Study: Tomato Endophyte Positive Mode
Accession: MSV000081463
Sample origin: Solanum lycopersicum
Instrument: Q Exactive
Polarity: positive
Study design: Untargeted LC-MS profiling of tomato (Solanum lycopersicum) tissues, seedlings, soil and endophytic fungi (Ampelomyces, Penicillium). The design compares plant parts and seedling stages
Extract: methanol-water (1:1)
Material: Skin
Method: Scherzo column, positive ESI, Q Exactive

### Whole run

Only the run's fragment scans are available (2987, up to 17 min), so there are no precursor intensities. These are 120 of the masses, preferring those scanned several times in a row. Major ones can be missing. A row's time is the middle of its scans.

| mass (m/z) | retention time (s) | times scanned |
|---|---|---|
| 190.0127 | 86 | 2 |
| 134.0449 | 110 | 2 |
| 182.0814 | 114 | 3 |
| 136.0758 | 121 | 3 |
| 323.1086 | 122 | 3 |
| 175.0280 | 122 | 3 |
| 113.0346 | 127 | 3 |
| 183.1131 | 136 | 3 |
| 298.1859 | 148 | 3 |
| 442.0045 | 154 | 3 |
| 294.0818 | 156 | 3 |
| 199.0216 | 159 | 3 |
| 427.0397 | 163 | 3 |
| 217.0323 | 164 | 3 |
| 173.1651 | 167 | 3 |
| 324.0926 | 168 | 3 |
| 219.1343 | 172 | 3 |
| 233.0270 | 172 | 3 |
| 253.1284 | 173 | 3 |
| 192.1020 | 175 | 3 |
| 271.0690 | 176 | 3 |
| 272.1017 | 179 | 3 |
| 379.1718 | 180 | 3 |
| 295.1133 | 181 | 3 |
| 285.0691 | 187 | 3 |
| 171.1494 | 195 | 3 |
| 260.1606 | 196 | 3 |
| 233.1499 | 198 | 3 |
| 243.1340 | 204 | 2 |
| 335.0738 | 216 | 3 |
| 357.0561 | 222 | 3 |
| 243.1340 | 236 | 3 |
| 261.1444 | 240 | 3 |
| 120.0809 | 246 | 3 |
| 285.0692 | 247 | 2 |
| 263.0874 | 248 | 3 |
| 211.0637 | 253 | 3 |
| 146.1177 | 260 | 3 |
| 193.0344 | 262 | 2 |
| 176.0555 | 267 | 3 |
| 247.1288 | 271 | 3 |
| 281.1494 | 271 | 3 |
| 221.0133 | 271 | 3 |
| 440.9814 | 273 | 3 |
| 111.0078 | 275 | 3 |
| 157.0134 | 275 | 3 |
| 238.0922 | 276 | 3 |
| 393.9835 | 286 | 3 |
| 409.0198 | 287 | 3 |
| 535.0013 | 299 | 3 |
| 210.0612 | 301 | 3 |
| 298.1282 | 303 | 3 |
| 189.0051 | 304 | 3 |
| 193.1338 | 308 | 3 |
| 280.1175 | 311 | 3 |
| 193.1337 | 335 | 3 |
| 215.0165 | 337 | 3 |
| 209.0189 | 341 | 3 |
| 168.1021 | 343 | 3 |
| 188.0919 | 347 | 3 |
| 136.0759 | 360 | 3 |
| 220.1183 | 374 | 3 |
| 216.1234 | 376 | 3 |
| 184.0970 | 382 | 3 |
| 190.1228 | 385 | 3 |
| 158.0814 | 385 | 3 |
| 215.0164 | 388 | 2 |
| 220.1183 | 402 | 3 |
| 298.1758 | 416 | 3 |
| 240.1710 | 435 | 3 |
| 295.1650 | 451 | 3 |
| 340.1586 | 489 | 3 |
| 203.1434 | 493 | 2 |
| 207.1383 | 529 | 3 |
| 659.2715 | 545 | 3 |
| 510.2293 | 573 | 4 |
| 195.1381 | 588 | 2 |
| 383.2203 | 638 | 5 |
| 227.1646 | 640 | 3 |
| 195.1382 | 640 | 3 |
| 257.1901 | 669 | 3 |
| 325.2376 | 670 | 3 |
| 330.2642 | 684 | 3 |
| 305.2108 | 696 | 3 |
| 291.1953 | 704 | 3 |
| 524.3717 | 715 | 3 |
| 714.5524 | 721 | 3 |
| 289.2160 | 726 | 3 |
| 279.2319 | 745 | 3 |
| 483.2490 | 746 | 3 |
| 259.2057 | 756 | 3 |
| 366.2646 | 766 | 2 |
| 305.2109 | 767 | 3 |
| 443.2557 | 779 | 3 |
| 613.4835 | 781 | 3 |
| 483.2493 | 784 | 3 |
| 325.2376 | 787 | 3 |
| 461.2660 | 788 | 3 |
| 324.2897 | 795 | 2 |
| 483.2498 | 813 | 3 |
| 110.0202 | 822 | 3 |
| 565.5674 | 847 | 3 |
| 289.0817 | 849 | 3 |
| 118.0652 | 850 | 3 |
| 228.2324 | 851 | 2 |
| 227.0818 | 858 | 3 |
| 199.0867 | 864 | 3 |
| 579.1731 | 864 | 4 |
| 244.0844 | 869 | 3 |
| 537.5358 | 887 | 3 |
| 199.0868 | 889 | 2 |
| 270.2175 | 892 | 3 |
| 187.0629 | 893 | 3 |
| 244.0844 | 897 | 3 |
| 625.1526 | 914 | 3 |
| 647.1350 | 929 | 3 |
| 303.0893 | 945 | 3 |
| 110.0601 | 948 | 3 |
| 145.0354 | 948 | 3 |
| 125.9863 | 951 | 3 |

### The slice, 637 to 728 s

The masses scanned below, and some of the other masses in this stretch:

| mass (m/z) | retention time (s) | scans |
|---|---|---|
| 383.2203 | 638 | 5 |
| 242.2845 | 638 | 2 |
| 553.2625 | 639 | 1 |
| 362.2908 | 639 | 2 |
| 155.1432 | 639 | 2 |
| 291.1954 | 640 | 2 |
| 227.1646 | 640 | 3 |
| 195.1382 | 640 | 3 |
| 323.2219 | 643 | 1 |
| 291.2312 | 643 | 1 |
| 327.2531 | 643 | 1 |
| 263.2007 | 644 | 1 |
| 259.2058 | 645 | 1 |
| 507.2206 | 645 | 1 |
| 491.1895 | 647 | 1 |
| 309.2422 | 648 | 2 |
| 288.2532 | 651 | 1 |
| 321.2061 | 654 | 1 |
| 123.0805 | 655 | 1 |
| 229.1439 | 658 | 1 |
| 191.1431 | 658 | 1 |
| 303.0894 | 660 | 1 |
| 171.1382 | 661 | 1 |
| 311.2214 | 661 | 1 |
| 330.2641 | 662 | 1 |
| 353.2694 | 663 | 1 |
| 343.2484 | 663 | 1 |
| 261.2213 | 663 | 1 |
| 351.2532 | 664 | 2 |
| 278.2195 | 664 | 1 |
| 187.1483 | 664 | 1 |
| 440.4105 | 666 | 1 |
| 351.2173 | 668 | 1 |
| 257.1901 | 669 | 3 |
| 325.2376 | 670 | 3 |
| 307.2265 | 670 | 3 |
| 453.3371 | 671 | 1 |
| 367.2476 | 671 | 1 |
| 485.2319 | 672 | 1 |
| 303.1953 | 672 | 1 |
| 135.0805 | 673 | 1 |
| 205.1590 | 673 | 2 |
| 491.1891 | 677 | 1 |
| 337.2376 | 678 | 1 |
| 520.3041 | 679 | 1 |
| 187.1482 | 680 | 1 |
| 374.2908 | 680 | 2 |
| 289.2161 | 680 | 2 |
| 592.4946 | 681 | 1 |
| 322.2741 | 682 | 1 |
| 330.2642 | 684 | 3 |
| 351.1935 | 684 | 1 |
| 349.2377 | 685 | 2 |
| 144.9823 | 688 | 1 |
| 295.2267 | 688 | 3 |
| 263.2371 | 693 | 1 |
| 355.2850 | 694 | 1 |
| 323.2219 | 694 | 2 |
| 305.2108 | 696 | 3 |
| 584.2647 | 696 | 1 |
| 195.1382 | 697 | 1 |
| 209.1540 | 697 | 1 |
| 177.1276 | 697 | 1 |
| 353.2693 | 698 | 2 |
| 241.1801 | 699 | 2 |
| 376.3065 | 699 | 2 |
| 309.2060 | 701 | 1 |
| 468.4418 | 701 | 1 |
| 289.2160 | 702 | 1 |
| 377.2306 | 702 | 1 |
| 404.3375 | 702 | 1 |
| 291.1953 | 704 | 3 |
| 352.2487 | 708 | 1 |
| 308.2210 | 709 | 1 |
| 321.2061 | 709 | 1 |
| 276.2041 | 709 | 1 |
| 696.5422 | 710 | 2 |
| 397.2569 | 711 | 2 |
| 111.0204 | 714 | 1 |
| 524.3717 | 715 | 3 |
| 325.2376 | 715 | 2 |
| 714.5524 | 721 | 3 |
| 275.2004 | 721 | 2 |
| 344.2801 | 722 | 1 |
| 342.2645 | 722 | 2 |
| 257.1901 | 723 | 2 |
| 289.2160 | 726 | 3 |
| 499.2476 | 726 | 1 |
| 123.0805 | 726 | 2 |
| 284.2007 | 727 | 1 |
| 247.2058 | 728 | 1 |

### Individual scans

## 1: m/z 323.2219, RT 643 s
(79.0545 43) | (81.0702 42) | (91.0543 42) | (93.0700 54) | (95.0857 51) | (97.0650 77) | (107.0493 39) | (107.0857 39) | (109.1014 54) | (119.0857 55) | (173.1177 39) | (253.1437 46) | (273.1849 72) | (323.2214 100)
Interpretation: C19H31O4+; most likely C19H30O4 as [M+H]+. No structure assigned.
Fragment ions: 323.2214 = precursor | 273.1849 = C18H25O2+ | 253.1437 = C14H21O4+ | 173.1177 = C9H17O3+ | 119.0857 = C9H11+ | 109.1014 = C8H13+ | 107.0857 = C8H11+ | 107.0493 = C7H7O+ | 97.0650 = C6H9O+ | 95.0857 = C7H11+ | 93.0700 = C7H9+ | 91.0543 = C7H7+ | 81.0702 = C6H9+ | 79.0545 = C6H7+

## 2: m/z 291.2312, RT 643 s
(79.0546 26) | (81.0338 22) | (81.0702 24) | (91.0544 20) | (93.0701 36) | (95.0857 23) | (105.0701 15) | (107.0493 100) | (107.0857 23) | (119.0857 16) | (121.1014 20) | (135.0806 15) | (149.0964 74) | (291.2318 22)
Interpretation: Composition C19H31O2+; not identified further.
Fragment ions: 291.2318 = precursor | 149.0964 = C10H13O+ | 135.0806 = C9H11O+ | 121.1014 = C9H13+ | 119.0857 = C9H11+ | 107.0857 = C8H11+ | 107.0493 = C7H7O+ | 105.0701 = C8H9+ | 95.0857 = C7H11+ | 93.0701 = C7H9+ | 91.0544 = C7H7+ | 81.0702 = C6H9+ | 81.0338 = C5H5O+ | 79.0546 = C6H7+

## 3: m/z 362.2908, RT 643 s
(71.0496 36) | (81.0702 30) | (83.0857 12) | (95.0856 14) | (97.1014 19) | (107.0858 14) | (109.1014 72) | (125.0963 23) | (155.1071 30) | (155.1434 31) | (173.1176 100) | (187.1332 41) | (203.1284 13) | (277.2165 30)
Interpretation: Probably FA 19:1;O3, C19H36O5, as [M+NH4]+.
Fragment ions: 277.2165 = C18H29O2+ | 203.1284 = C10H19O4+ | 187.1332 = C10H19O3+ | 173.1176 = C9H17O3+ | 155.1434 = C10H19O+ | 155.1071 = C9H15O2+ | 125.0963 = C8H13O+ | 109.1014 = C8H13+ | 107.0858 = C8H11+ | 97.1014 = C7H13+ | 95.0856 = C7H11+ | 83.0857 = C6H11+ | 81.0702 = C6H9+ | 71.0496 = C4H7O+

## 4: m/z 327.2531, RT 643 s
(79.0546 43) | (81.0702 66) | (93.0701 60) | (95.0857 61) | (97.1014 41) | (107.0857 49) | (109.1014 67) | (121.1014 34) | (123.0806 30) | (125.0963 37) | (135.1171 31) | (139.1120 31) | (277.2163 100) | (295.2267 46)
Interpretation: Elutes with scan 3, and the two masses fit one molecule, C19H36O5, as [M+NH4]+ there and [M+H-H2O]+ here. The ion is then C19H35O4+.
Fragment ions: 295.2267 = C18H31O3+ | 277.2163 = C18H29O2+ | 139.1120 = C9H15O+ | 135.1171 = C10H15+ | 125.0963 = C8H13O+ | 123.0806 = C8H11O+ | 121.1014 = C9H13+ | 109.1014 = C8H13+ | 107.0857 = C8H11+ | 97.1014 = C7H13+ | 95.0857 = C7H11+ | 93.0701 = C7H9+ | 81.0702 = C6H9+ | 79.0546 = C6H7+

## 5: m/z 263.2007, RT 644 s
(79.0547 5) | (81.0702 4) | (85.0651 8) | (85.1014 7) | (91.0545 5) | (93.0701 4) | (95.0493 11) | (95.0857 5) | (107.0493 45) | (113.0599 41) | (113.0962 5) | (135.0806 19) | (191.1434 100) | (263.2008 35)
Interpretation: Composition C17H27O2+; not identified further.
Fragment ions: 263.2008 = precursor | 191.1434 = C13H19O+ | 135.0806 = C9H11O+ | 113.0962 = C7H13O+ | 113.0599 = C6H9O2+ | 107.0493 = C7H7O+ | 95.0857 = C7H11+ | 95.0493 = C6H7O+ | 93.0701 = C7H9+ | 91.0545 = C7H7+ | 85.1014 = C6H13+ | 85.0651 = C5H9O+ | 81.0702 = C6H9+ | 79.0547 = C6H7+

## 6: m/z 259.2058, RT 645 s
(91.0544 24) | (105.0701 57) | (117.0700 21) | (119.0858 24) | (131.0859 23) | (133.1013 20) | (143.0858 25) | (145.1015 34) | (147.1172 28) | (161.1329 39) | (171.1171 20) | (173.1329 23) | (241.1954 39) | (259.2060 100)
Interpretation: Composition C18H27O+; not identified further. Class: Fatty Acyls.
Fragment ions: 259.2060 = precursor | 241.1954 = C18H25+ | 173.1329 = C13H17+ | 171.1171 = C13H15+ | 161.1329 = C12H17+ | 147.1172 = C11H15+ | 145.1015 = C11H13+ | 143.0858 = C11H11+ | 133.1013 = C10H13+ | 131.0859 = C10H11+ | 119.0858 = C9H11+ | 117.0700 = C9H9+ | 105.0701 = C8H9+ | 91.0544 = C7H7+

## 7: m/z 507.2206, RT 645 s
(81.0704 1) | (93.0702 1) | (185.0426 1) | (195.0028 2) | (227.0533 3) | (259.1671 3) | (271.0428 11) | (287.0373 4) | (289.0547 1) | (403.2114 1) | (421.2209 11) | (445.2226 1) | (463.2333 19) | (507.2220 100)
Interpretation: C24H36NaO10+; most likely C24H36O10 as [M+Na]+. No structure assigned.
Fragment ions: 507.2220 = precursor | 421.2209 = C21H34NaO7+ | 287.0373 = C9H12NaO9+ | 271.0428 = C9H12NaO8+ | 259.1671 = C15H24NaO2+ | 227.0533 = C8H12NaO6+ | 185.0426 = C6H10NaO5+ | 93.0702 = C7H9+ | 81.0704 = C6H9+

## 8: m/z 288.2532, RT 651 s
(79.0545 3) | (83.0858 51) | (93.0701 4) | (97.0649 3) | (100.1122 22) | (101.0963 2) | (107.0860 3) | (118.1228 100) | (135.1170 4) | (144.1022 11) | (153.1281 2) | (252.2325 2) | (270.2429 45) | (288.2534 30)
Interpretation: C16H34NO3+; most likely C16H33NO3 as [M+H]+. No structure assigned. Class: Fatty Acyls.
Fragment ions: 288.2534 = precursor | 270.2429 = C16H32NO2+ | 144.1022 = C7H14NO2+ | 118.1228 = C6H16NO+ | 100.1122 = C6H14N+ | 83.0858 = C6H11+

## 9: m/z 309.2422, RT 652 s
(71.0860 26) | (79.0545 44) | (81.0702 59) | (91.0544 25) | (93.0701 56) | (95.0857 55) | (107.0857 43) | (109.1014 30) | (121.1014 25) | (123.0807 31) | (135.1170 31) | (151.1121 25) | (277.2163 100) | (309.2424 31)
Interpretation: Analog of FA 18:3;O; mass difference +14.0157, +CH2. Formula C19H32O3, [M+H]+. Most simply one more CH2 (methylated form or homolog), position undetermined. The scaffold is a hypothesis.
Fragment ions: 309.2424 = precursor | 277.2163 = C18H29O2+ | 151.1121 = C10H15O+ | 135.1170 = C10H15+ | 123.0807 = C8H11O+ | 121.1014 = C9H13+ | 109.1014 = C8H13+ | 107.0857 = C8H11+ | 95.0857 = C7H11+ | 93.0701 = C7H9+ | 91.0544 = C7H7+ | 81.0702 = C6H9+ | 79.0545 = C6H7+ | 71.0860 = C5H11+

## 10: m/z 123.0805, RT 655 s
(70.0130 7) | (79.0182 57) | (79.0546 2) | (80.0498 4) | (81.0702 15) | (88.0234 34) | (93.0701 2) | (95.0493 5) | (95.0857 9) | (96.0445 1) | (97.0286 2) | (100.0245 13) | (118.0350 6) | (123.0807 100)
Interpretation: C8H11O+; most likely C8H10O as [M+H]+. No structure assigned.
Fragment ions: 123.0807 = precursor | 95.0857 = C7H11+ | 95.0493 = C6H7O+ | 81.0702 = C6H9+ | 79.0182 = C5H3O+
Possible structures for C8H10O [M+H]+ (probability): 4-Ethylphenol, CCc1ccc(O)cc1 (0.13) | 1-Phenylethanol, CC(O)c1ccccc1 (0.05) | 2-Methylbenzyl alcohol, Cc1ccccc1CO (0.04) | 2,6-Xylenol, Cc1cccc(C)c1O (0.03) | something else (0.75)

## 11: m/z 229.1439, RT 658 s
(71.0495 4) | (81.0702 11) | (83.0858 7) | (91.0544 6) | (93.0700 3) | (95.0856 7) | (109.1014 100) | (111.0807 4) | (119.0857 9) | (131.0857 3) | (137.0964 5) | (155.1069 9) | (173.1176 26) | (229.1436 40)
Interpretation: C12H21O4+; most likely C12H20O4 as [M+H]+. No structure assigned.
Fragment ions: 229.1436 = precursor | 173.1176 = C9H17O3+ | 155.1069 = C9H15O2+ | 137.0964 = C9H13O+ | 119.0857 = C9H11+ | 111.0807 = C7H11O+ | 109.1014 = C8H13+ | 95.0856 = C7H11+ | 91.0544 = C7H7+ | 83.0858 = C6H11+ | 81.0702 = C6H9+

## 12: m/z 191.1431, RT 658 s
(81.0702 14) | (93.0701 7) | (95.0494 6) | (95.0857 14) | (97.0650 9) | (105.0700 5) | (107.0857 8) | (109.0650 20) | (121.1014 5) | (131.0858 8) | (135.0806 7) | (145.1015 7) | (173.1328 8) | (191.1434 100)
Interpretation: Composition C13H19O+; not identified further.
Fragment ions: 191.1434 = precursor | 173.1328 = C13H17+ | 145.1015 = C11H13+ | 135.0806 = C9H11O+ | 131.0858 = C10H11+ | 121.1014 = C9H13+ | 109.0650 = C7H9O+ | 107.0857 = C8H11+ | 105.0700 = C8H9+ | 97.0650 = C6H9O+ | 95.0857 = C7H11+ | 95.0494 = C6H7O+ | 93.0701 = C7H9+ | 81.0702 = C6H9+

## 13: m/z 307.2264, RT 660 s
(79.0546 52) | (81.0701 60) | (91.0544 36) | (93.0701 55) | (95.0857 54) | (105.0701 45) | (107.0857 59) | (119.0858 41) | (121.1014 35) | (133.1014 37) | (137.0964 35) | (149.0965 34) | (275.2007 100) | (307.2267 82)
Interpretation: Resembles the [M+H-H2O]+ spectrum of FA 18:3;O2 (m/z 293.2111); the precursor differs by +CH2. Ion formula C19H31O3+. Most simply one more CH2 (methylated form or homolog), position undetermined. The formula is firmer than the structure.
Fragment ions: 307.2267 = precursor | 275.2007 = C18H27O2+ | 149.0965 = C10H13O+ | 137.0964 = C9H13O+ | 133.1014 = C10H13+ | 121.1014 = C9H13+ | 119.0858 = C9H11+ | 107.0857 = C8H11+ | 105.0701 = C8H9+ | 95.0857 = C7H11+ | 93.0701 = C7H9+ | 91.0544 = C7H7+ | 81.0701 = C6H9+ | 79.0546 = C6H7+

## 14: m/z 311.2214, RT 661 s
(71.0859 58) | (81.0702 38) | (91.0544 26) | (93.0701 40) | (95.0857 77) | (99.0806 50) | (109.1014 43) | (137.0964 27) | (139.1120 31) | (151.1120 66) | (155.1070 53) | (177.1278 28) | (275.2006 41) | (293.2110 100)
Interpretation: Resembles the [M+H]+ spectrum of FA 18:3;O (m/z 295.2268); the precursor differs by +O. So [M+H]+ of C18H30O4. Probably an extra oxygen (hydroxylated or oxidized form); the site is not known. Treat the relationship as a lead only.
Fragment ions: 293.2110 = C18H29O3+ | 177.1278 = C12H17O+ | 151.1120 = C10H15O+ | 139.1120 = C9H15O+ | 137.0964 = C9H13O+ | 109.1014 = C8H13+ | 99.0806 = C6H11O+ | 95.0857 = C7H11+ | 93.0701 = C7H9+ | 91.0544 = C7H7+ | 81.0702 = C6H9+ | 71.0859 = C5H11+

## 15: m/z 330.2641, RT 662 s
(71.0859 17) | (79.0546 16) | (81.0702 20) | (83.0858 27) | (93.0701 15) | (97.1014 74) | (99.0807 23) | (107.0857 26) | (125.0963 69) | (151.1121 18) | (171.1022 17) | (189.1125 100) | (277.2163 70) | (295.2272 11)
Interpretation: Composition C18H36NO4+; not identified further. Class: Fatty Acyls.
Fragment ions: 295.2272 = C18H31O3+ | 277.2163 = C18H29O2+ | 189.1125 = C9H17O4+ | 171.1022 = C9H15O3+ | 151.1121 = C10H15O+ | 125.0963 = C8H13O+ | 107.0857 = C8H11+ | 99.0807 = C6H11O+ | 97.1014 = C7H13+ | 93.0701 = C7H9+ | 83.0858 = C6H11+ | 81.0702 = C6H9+ | 79.0546 = C6H7+ | 71.0859 = C5H11+

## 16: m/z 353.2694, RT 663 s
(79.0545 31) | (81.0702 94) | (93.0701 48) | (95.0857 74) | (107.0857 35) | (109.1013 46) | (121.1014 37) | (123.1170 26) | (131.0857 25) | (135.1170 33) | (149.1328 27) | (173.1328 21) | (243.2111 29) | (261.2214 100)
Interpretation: Composition C21H37O4+; not identified further. Class: Fatty Acyls.
Fragment ions: 261.2214 = C18H29O+ | 243.2111 = C18H27+ | 173.1328 = C13H17+ | 149.1328 = C11H17+ | 135.1170 = C10H15+ | 131.0857 = C10H11+ | 123.1170 = C9H15+ | 121.1014 = C9H13+ | 109.1013 = C8H13+ | 107.0857 = C8H11+ | 95.0857 = C7H11+ | 93.0701 = C7H9+ | 81.0702 = C6H9+ | 79.0545 = C6H7+

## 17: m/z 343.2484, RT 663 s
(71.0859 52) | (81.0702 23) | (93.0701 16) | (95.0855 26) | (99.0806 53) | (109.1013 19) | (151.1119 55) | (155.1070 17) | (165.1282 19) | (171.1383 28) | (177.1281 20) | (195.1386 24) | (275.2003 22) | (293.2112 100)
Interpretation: C19H35O5+; most likely C19H34O5 as [M+H]+. No structure assigned.
Fragment ions: 293.2112 = C18H29O3+ | 275.2003 = C18H27O2+ | 195.1386 = C12H19O2+ | 177.1281 = C12H17O+ | 171.1383 = C10H19O2+ | 165.1282 = C11H17O+ | 155.1070 = C9H15O2+ | 151.1119 = C10H15O+ | 109.1013 = C8H13+ | 99.0806 = C6H11O+ | 95.0855 = C7H11+ | 93.0701 = C7H9+ | 81.0702 = C6H9+ | 71.0859 = C5H11+

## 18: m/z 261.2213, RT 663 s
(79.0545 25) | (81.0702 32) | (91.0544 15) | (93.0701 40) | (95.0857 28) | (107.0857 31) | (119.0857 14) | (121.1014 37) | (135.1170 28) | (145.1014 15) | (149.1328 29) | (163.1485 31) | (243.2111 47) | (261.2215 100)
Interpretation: Composition C18H29O+; not identified further. Class: Fatty Acyls.
Fragment ions: 261.2215 = precursor | 243.2111 = C18H27+ | 163.1485 = C12H19+ | 149.1328 = C11H17+ | 145.1014 = C11H13+ | 135.1170 = C10H15+ | 121.1014 = C9H13+ | 119.0857 = C9H11+ | 107.0857 = C8H11+ | 95.0857 = C7H11+ | 93.0701 = C7H9+ | 91.0544 = C7H7+ | 81.0702 = C6H9+ | 79.0545 = C6H7+

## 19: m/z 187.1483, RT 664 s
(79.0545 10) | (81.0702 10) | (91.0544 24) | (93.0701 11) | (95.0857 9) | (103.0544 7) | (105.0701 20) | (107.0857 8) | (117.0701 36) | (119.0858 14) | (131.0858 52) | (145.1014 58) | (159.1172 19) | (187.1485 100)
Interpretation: Composition C14H19+; not identified further.
Fragment ions: 187.1485 = precursor | 159.1172 = C12H15+ | 145.1014 = C11H13+ | 131.0858 = C10H11+ | 119.0858 = C9H11+ | 117.0701 = C9H9+ | 107.0857 = C8H11+ | 105.0701 = C8H9+ | 103.0544 = C8H7+ | 95.0857 = C7H11+ | 93.0701 = C7H9+ | 91.0544 = C7H7+ | 81.0702 = C6H9+ | 79.0545 = C6H7+

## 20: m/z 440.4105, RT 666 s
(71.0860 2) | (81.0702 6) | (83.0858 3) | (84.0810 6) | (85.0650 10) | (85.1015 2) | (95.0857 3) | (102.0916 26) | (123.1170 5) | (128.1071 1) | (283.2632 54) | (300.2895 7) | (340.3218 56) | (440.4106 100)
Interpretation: C27H54NO3+; most likely C27H53NO3 as [M+H]+. No structure assigned. Class: Fatty Acyls.
Fragment ions: 440.4106 = precursor | 340.3218 = C21H42NO2+ | 300.2895 = C18H38NO2+ | 283.2632 = C18H35O2+ | 123.1170 = C9H15+ | 102.0916 = C5H12NO+ | 95.0857 = C7H11+ | 85.0650 = C5H9O+ | 84.0810 = C5H10N+ | 83.0858 = C6H11+ | 81.0702 = C6H9+
Possible structures for C27H53NO3 [M+H]+ (probability): CCCCCCCCCCCCCCCC(=O)OCCN1C(C)(C)CC(O)CC1(C)C (in silico) (0.20) | something else (0.80)

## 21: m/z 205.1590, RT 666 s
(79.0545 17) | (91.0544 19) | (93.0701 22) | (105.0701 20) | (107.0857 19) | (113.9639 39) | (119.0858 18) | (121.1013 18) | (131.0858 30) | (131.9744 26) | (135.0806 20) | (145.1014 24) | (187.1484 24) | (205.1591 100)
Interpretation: Composition C14H21O+; not identified further.
Fragment ions: 205.1591 = precursor | 187.1484 = C14H19+ | 145.1014 = C11H13+ | 135.0806 = C9H11O+ | 131.0858 = C10H11+ | 121.1013 = C9H13+ | 119.0858 = C9H11+ | 107.0857 = C8H11+ | 105.0701 = C8H9+ | 93.0701 = C7H9+ | 91.0544 = C7H7+ | 79.0545 = C6H7+

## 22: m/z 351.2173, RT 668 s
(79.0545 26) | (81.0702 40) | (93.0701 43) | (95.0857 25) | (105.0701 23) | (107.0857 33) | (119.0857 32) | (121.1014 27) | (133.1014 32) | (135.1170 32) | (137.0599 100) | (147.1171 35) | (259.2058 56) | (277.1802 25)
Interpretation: Composition C20H31O5+; not identified further.
Fragment ions: 277.1802 = C17H25O3+ | 259.2058 = C18H27O+ | 147.1171 = C11H15+ | 137.0599 = C8H9O2+ | 135.1170 = C10H15+ | 133.1014 = C10H13+ | 121.1014 = C9H13+ | 119.0857 = C9H11+ | 107.0857 = C8H11+ | 105.0701 = C8H9+ | 95.0857 = C7H11+ | 93.0701 = C7H9+ | 81.0702 = C6H9+ | 79.0545 = C6H7+

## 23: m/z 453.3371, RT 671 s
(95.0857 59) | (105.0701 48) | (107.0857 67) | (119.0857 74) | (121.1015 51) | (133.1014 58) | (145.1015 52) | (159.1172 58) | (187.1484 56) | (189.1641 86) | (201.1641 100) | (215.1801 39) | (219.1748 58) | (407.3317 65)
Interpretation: Composition C30H45O3+; not identified further. Class: Prenol lipids.
Fragment ions: 407.3317 = C29H43O+ | 219.1748 = C15H23O+ | 215.1801 = C16H23+ | 201.1641 = C15H21+ | 189.1641 = C14H21+ | 187.1484 = C14H19+ | 159.1172 = C12H15+ | 145.1015 = C11H13+ | 133.1014 = C10H13+ | 121.1015 = C9H13+ | 119.0857 = C9H11+ | 107.0857 = C8H11+ | 105.0701 = C8H9+ | 95.0857 = C7H11+

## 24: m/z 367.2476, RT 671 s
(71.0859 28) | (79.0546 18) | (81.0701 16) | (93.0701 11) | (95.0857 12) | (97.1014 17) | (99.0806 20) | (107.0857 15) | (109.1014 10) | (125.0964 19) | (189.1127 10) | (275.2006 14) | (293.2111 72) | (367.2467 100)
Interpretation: Composition C21H35O5+; not identified further.
Fragment ions: 367.2467 = precursor | 293.2111 = C18H29O3+ | 275.2006 = C18H27O2+ | 189.1127 = C9H17O4+ | 125.0964 = C8H13O+ | 109.1014 = C8H13+ | 107.0857 = C8H11+ | 99.0806 = C6H11O+ | 97.1014 = C7H13+ | 95.0857 = C7H11+ | 93.0701 = C7H9+ | 81.0701 = C6H9+ | 79.0546 = C6H7+ | 71.0859 = C5H11+

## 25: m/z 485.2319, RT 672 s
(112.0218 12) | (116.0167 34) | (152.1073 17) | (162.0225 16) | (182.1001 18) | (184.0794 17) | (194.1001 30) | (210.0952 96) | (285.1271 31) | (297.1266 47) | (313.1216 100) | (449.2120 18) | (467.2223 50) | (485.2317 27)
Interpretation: Mass differences fit H2O to 467.2223, 2 H2O to 449.2120. Ranked ion formulas (unconfirmed): C23H37N2O7S+, score 0.84. Under C23H37N2O7S+: fragment formulas: 467.2223 C23H35N2O6S+, 449.2120 C23H33N2O5S+, 313.1216 C14H21N2O4S+, 297.1266 C14H21N2O3S+, 285.1271 C13H21N2O3S+, 210.0952 C11H16NOS+, 194.1001 C11H16NS+, 184.0794 C9H14NOS+, 182.1001 C10H16NS+, 162.0225 C5H8NO3S+, 152.1073 C9H14NO+, 116.0167 C4H6NOS+, 112.0218 C5H6NS+.

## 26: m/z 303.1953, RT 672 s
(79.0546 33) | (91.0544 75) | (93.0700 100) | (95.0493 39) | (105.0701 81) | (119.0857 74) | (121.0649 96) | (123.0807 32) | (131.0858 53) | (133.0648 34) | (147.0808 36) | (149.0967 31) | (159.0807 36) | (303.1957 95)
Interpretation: Composition C19H27O3+; not identified further.
Fragment ions: 303.1957 = precursor | 159.0807 = C11H11O+ | 149.0967 = C10H13O+ | 147.0808 = C10H11O+ | 133.0648 = C9H9O+ | 131.0858 = C10H11+ | 123.0807 = C8H11O+ | 121.0649 = C8H9O+ | 119.0857 = C9H11+ | 105.0701 = C8H9+ | 95.0493 = C6H7O+ | 93.0700 = C7H9+ | 91.0544 = C7H7+ | 79.0546 = C6H7+

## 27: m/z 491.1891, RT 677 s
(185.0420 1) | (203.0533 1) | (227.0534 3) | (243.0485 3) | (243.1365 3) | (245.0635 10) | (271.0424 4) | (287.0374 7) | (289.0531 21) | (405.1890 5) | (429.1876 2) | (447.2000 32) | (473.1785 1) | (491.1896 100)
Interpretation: C23H32NaO10+; most likely C23H32O10 as [M+Na]+. No structure assigned.
Fragment ions: 491.1896 = precursor | 447.2000 = C22H32NaO8+ | 429.1876 = C22H30NaO7+ | 405.1890 = C20H30NaO7+ | 289.0531 = C9H14NaO9+ | 287.0374 = C9H12NaO9+ | 271.0424 = C9H12NaO8+ | 245.0635 = C8H14NaO7+ | 243.1365 = C14H20NaO2+ | 243.0485 = C8H12NaO7+ | 227.0534 = C8H12NaO6+ | 203.0533 = C6H12NaO6+ | 185.0420 = C6H10NaO5+

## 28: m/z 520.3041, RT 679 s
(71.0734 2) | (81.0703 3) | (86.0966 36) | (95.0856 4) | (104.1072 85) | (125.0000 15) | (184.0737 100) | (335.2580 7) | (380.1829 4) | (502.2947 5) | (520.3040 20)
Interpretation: Tentatively the lipid LPC 17:3;O (C25H46NO8P, [M+H]+).
Fragment ions: 520.3040 = precursor | 502.2947 = C25H45NO7P+ | 380.1829 = C16H31NO7P+ | 335.2580 = C21H35O3+ | 184.0737 = C5H15NO4P+ | 125.0000 = C2H6O4P+ | 104.1072 = C5H14NO+ | 86.0966 = C5H12N+

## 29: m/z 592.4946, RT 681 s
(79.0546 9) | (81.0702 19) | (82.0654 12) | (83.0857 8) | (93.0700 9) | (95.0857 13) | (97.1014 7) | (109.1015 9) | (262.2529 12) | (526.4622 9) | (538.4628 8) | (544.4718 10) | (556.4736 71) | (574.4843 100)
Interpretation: Tentatively the lipid Cer 36:4;O4 (C36H65NO5, [M+H]+).
Fragment ions: 574.4843 = C36H64NO4+ | 556.4736 = C36H62NO3+ | 544.4718 = C35H62NO3+ | 538.4628 = C36H60NO2+ | 526.4622 = C35H60NO2+ | 262.2529 = C18H32N+ | 109.1015 = C8H13+ | 97.1014 = C7H13+ | 95.0857 = C7H11+ | 93.0700 = C7H9+ | 83.0857 = C6H11+ | 82.0654 = C5H8N+ | 81.0702 = C6H9+ | 79.0546 = C6H7+

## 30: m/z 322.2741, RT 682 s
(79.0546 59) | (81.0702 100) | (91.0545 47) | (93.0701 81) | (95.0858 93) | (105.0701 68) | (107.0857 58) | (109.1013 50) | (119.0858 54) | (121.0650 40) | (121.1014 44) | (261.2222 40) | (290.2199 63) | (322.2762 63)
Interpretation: Composition C20H36NO2+; not identified further.
Fragment ions: 322.2762 = precursor | 261.2222 = C18H29O+ | 121.1014 = C9H13+ | 121.0650 = C8H9O+ | 119.0858 = C9H11+ | 109.1013 = C8H13+ | 107.0857 = C8H11+ | 105.0701 = C8H9+ | 95.0858 = C7H11+ | 93.0701 = C7H9+ | 91.0545 = C7H7+ | 81.0702 = C6H9+ | 79.0546 = C6H7+

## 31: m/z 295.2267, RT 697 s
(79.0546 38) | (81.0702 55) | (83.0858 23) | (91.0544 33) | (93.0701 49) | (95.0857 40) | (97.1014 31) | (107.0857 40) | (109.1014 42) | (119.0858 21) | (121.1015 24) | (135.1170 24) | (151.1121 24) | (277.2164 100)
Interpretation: [M+H]+ of C18H30O3. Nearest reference: FA 18:3;O; the fit is partial. Compound class: fatty acid.
Fragment ions: 277.2164 = C18H29O2+ | 151.1121 = C10H15O+ | 135.1170 = C10H15+ | 121.1015 = C9H13+ | 119.0858 = C9H11+ | 109.1014 = C8H13+ | 107.0857 = C8H11+ | 97.1014 = C7H13+ | 95.0857 = C7H11+ | 93.0701 = C7H9+ | 91.0544 = C7H7+ | 83.0858 = C6H11+ | 81.0702 = C6H9+ | 79.0546 = C6H7+

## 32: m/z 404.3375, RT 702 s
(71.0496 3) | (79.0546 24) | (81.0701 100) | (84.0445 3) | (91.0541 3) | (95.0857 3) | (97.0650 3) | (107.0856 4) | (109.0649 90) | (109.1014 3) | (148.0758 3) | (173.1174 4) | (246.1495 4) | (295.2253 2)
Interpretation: Formula only (level 4): C22H42O5, [M+NH4]+.
Fragment ions: 109.0649 = C7H9O+ | 81.0701 = C6H9+ | 79.0546 = C6H7+

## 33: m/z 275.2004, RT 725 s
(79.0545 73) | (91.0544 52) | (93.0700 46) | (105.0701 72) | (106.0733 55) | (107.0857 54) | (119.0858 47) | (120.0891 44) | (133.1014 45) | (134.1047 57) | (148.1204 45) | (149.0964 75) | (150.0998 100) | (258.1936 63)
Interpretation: Composition C18H27O2+; not identified further.
Fragment ions: 149.0964 = C10H13O+ | 133.1014 = C10H13+ | 119.0858 = C9H11+ | 107.0857 = C8H11+ | 105.0701 = C8H9+ | 93.0700 = C7H9+ | 91.0544 = C7H7+ | 79.0545 = C6H7+

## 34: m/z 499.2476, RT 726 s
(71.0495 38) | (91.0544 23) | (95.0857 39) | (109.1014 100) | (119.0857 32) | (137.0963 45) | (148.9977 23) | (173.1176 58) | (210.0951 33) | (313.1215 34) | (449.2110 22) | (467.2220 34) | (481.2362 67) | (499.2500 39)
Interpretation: Mass differences fit H2O to 481.2362, CH4O to 467.2220. Ranked ion formulas (unconfirmed): C24H39N2O7S+, score 0.87. Under C24H39N2O7S+: fragments: 481.2362 C24H37N2O6S+, 467.2220 C23H35N2O6S+, 449.2110 C23H33N2O5S+, 313.1215 C14H21N2O4S+, 210.0951 C11H16NOS+, 173.1176 C9H17O3+, 137.0963 C9H13O+, 119.0857 C9H11+, 109.1014 C8H13+, 95.0857 C7H11+, 91.0544 C7H7+, 71.0495 C4H7O+.

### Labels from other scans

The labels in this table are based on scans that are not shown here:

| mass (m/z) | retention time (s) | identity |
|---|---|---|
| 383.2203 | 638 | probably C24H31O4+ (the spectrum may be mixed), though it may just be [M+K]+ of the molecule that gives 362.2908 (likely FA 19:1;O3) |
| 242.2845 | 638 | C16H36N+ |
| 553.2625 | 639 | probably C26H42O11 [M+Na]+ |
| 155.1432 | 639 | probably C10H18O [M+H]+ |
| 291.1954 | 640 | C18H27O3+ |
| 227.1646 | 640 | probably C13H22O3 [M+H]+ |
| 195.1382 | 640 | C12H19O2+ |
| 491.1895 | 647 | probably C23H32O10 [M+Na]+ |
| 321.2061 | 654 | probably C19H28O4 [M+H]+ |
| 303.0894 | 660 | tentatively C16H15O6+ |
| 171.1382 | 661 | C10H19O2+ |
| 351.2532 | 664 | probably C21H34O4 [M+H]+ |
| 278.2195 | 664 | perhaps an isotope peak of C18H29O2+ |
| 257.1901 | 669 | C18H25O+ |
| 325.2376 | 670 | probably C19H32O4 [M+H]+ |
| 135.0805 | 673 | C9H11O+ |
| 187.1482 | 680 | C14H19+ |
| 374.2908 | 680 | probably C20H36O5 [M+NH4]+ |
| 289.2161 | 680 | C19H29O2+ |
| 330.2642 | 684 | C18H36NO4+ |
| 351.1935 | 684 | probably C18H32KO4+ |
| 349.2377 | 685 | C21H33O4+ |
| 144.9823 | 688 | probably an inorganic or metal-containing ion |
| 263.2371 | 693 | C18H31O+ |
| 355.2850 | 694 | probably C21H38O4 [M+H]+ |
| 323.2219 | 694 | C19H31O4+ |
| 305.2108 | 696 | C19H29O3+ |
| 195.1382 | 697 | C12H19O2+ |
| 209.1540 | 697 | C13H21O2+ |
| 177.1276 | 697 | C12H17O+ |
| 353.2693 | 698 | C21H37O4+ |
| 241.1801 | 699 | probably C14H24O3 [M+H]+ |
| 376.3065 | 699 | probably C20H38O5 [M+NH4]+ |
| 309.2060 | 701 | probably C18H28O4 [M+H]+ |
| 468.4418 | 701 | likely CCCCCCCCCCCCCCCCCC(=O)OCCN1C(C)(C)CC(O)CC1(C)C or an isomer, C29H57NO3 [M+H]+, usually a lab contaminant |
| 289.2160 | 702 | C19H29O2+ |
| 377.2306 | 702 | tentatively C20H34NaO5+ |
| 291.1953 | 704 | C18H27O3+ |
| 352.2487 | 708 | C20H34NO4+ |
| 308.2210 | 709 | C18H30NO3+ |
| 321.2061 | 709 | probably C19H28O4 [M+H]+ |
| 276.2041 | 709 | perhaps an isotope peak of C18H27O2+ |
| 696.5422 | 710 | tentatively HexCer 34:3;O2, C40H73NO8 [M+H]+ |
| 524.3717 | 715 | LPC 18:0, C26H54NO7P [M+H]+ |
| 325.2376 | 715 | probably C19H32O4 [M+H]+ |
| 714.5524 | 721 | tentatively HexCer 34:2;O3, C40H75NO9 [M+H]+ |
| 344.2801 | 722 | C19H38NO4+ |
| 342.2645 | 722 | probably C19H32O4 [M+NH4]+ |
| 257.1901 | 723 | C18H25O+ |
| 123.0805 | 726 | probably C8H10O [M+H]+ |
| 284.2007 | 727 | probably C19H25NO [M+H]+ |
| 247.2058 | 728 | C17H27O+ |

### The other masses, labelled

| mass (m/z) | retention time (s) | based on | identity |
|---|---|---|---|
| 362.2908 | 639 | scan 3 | likely FA 19:1;O3, C19H36O5 [M+NH4]+ |
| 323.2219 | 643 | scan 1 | probably C19H30O4 [M+H]+ |
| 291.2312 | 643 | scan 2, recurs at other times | C19H31O2+ (perhaps background, or a peak's tail) |
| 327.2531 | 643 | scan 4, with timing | probably [M+H-H2O]+ of the molecule that gives 362.2908 (likely FA 19:1;O3) |
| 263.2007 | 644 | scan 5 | C17H27O2+ |
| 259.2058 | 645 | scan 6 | C18H27O+ |
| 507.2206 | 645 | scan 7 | probably C24H36O10 [M+Na]+ |
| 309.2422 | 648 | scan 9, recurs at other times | probably C19H32O3 [M+H]+ (perhaps background, or a peak's tail) |
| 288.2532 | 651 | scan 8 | probably C16H33NO3 [M+H]+ |
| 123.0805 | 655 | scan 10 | probably C8H10O [M+H]+ |
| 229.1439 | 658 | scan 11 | probably C12H20O4 [M+H]+ |
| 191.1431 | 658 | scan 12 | C13H19O+ |
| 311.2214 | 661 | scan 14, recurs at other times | probably C18H30O4 [M+H]+ (perhaps background, or a peak's tail) |
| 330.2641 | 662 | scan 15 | C18H36NO4+ |
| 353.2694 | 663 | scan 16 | C21H37O4+ |
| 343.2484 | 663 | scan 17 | probably C19H34O5 [M+H]+ |
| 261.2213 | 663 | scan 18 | C18H29O+ |
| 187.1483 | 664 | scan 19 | C14H19+ |
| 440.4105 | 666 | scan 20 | probably C27H53NO3 [M+H]+ |
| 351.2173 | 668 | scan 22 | C20H31O5+ |
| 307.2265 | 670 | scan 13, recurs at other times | C19H31O3+ (perhaps background, or a peak's tail) |
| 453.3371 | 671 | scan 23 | C30H45O3+ |
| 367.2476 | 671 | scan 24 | C21H35O5+ |
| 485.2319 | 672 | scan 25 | unlabelled |
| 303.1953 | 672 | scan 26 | C19H27O3+ |
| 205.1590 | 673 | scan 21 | C14H21O+ |
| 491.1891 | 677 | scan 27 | probably C23H32O10 [M+Na]+ |
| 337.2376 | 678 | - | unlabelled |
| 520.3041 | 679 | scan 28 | tentatively LPC 17:3;O, C25H46NO8P [M+H]+ |
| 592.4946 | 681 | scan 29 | tentatively Cer 36:4;O4, C36H65NO5 [M+H]+ |
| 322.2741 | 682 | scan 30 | C20H36NO2+ |
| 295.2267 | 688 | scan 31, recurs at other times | tentatively FA 18:3;O or an isomer, C18H30O3 [M+H]+ (perhaps background, or a peak's tail) |
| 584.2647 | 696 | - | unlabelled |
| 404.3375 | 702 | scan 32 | probably C22H42O5 [M+NH4]+ |
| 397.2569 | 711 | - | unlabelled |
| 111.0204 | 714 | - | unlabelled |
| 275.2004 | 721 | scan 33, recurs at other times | C18H27O2+ (perhaps background, or a peak's tail) |
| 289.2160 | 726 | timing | probably [M+H-2H2O]+ of the molecule that gives 342.2645 (C19H32O4) |
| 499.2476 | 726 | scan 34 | unlabelled |

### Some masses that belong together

- At 639 s, 2 masses probably come from one molecule, likely FA 19:1;O3 (C19H36O5): 362.2908 [M+NH4]+ and 327.2531 [M+H-H2O]+.
- At 722 s, 2 masses probably come from one molecule, C19H32O4: 342.2645 [M+NH4]+ and 289.2160 [M+H-2H2O]+.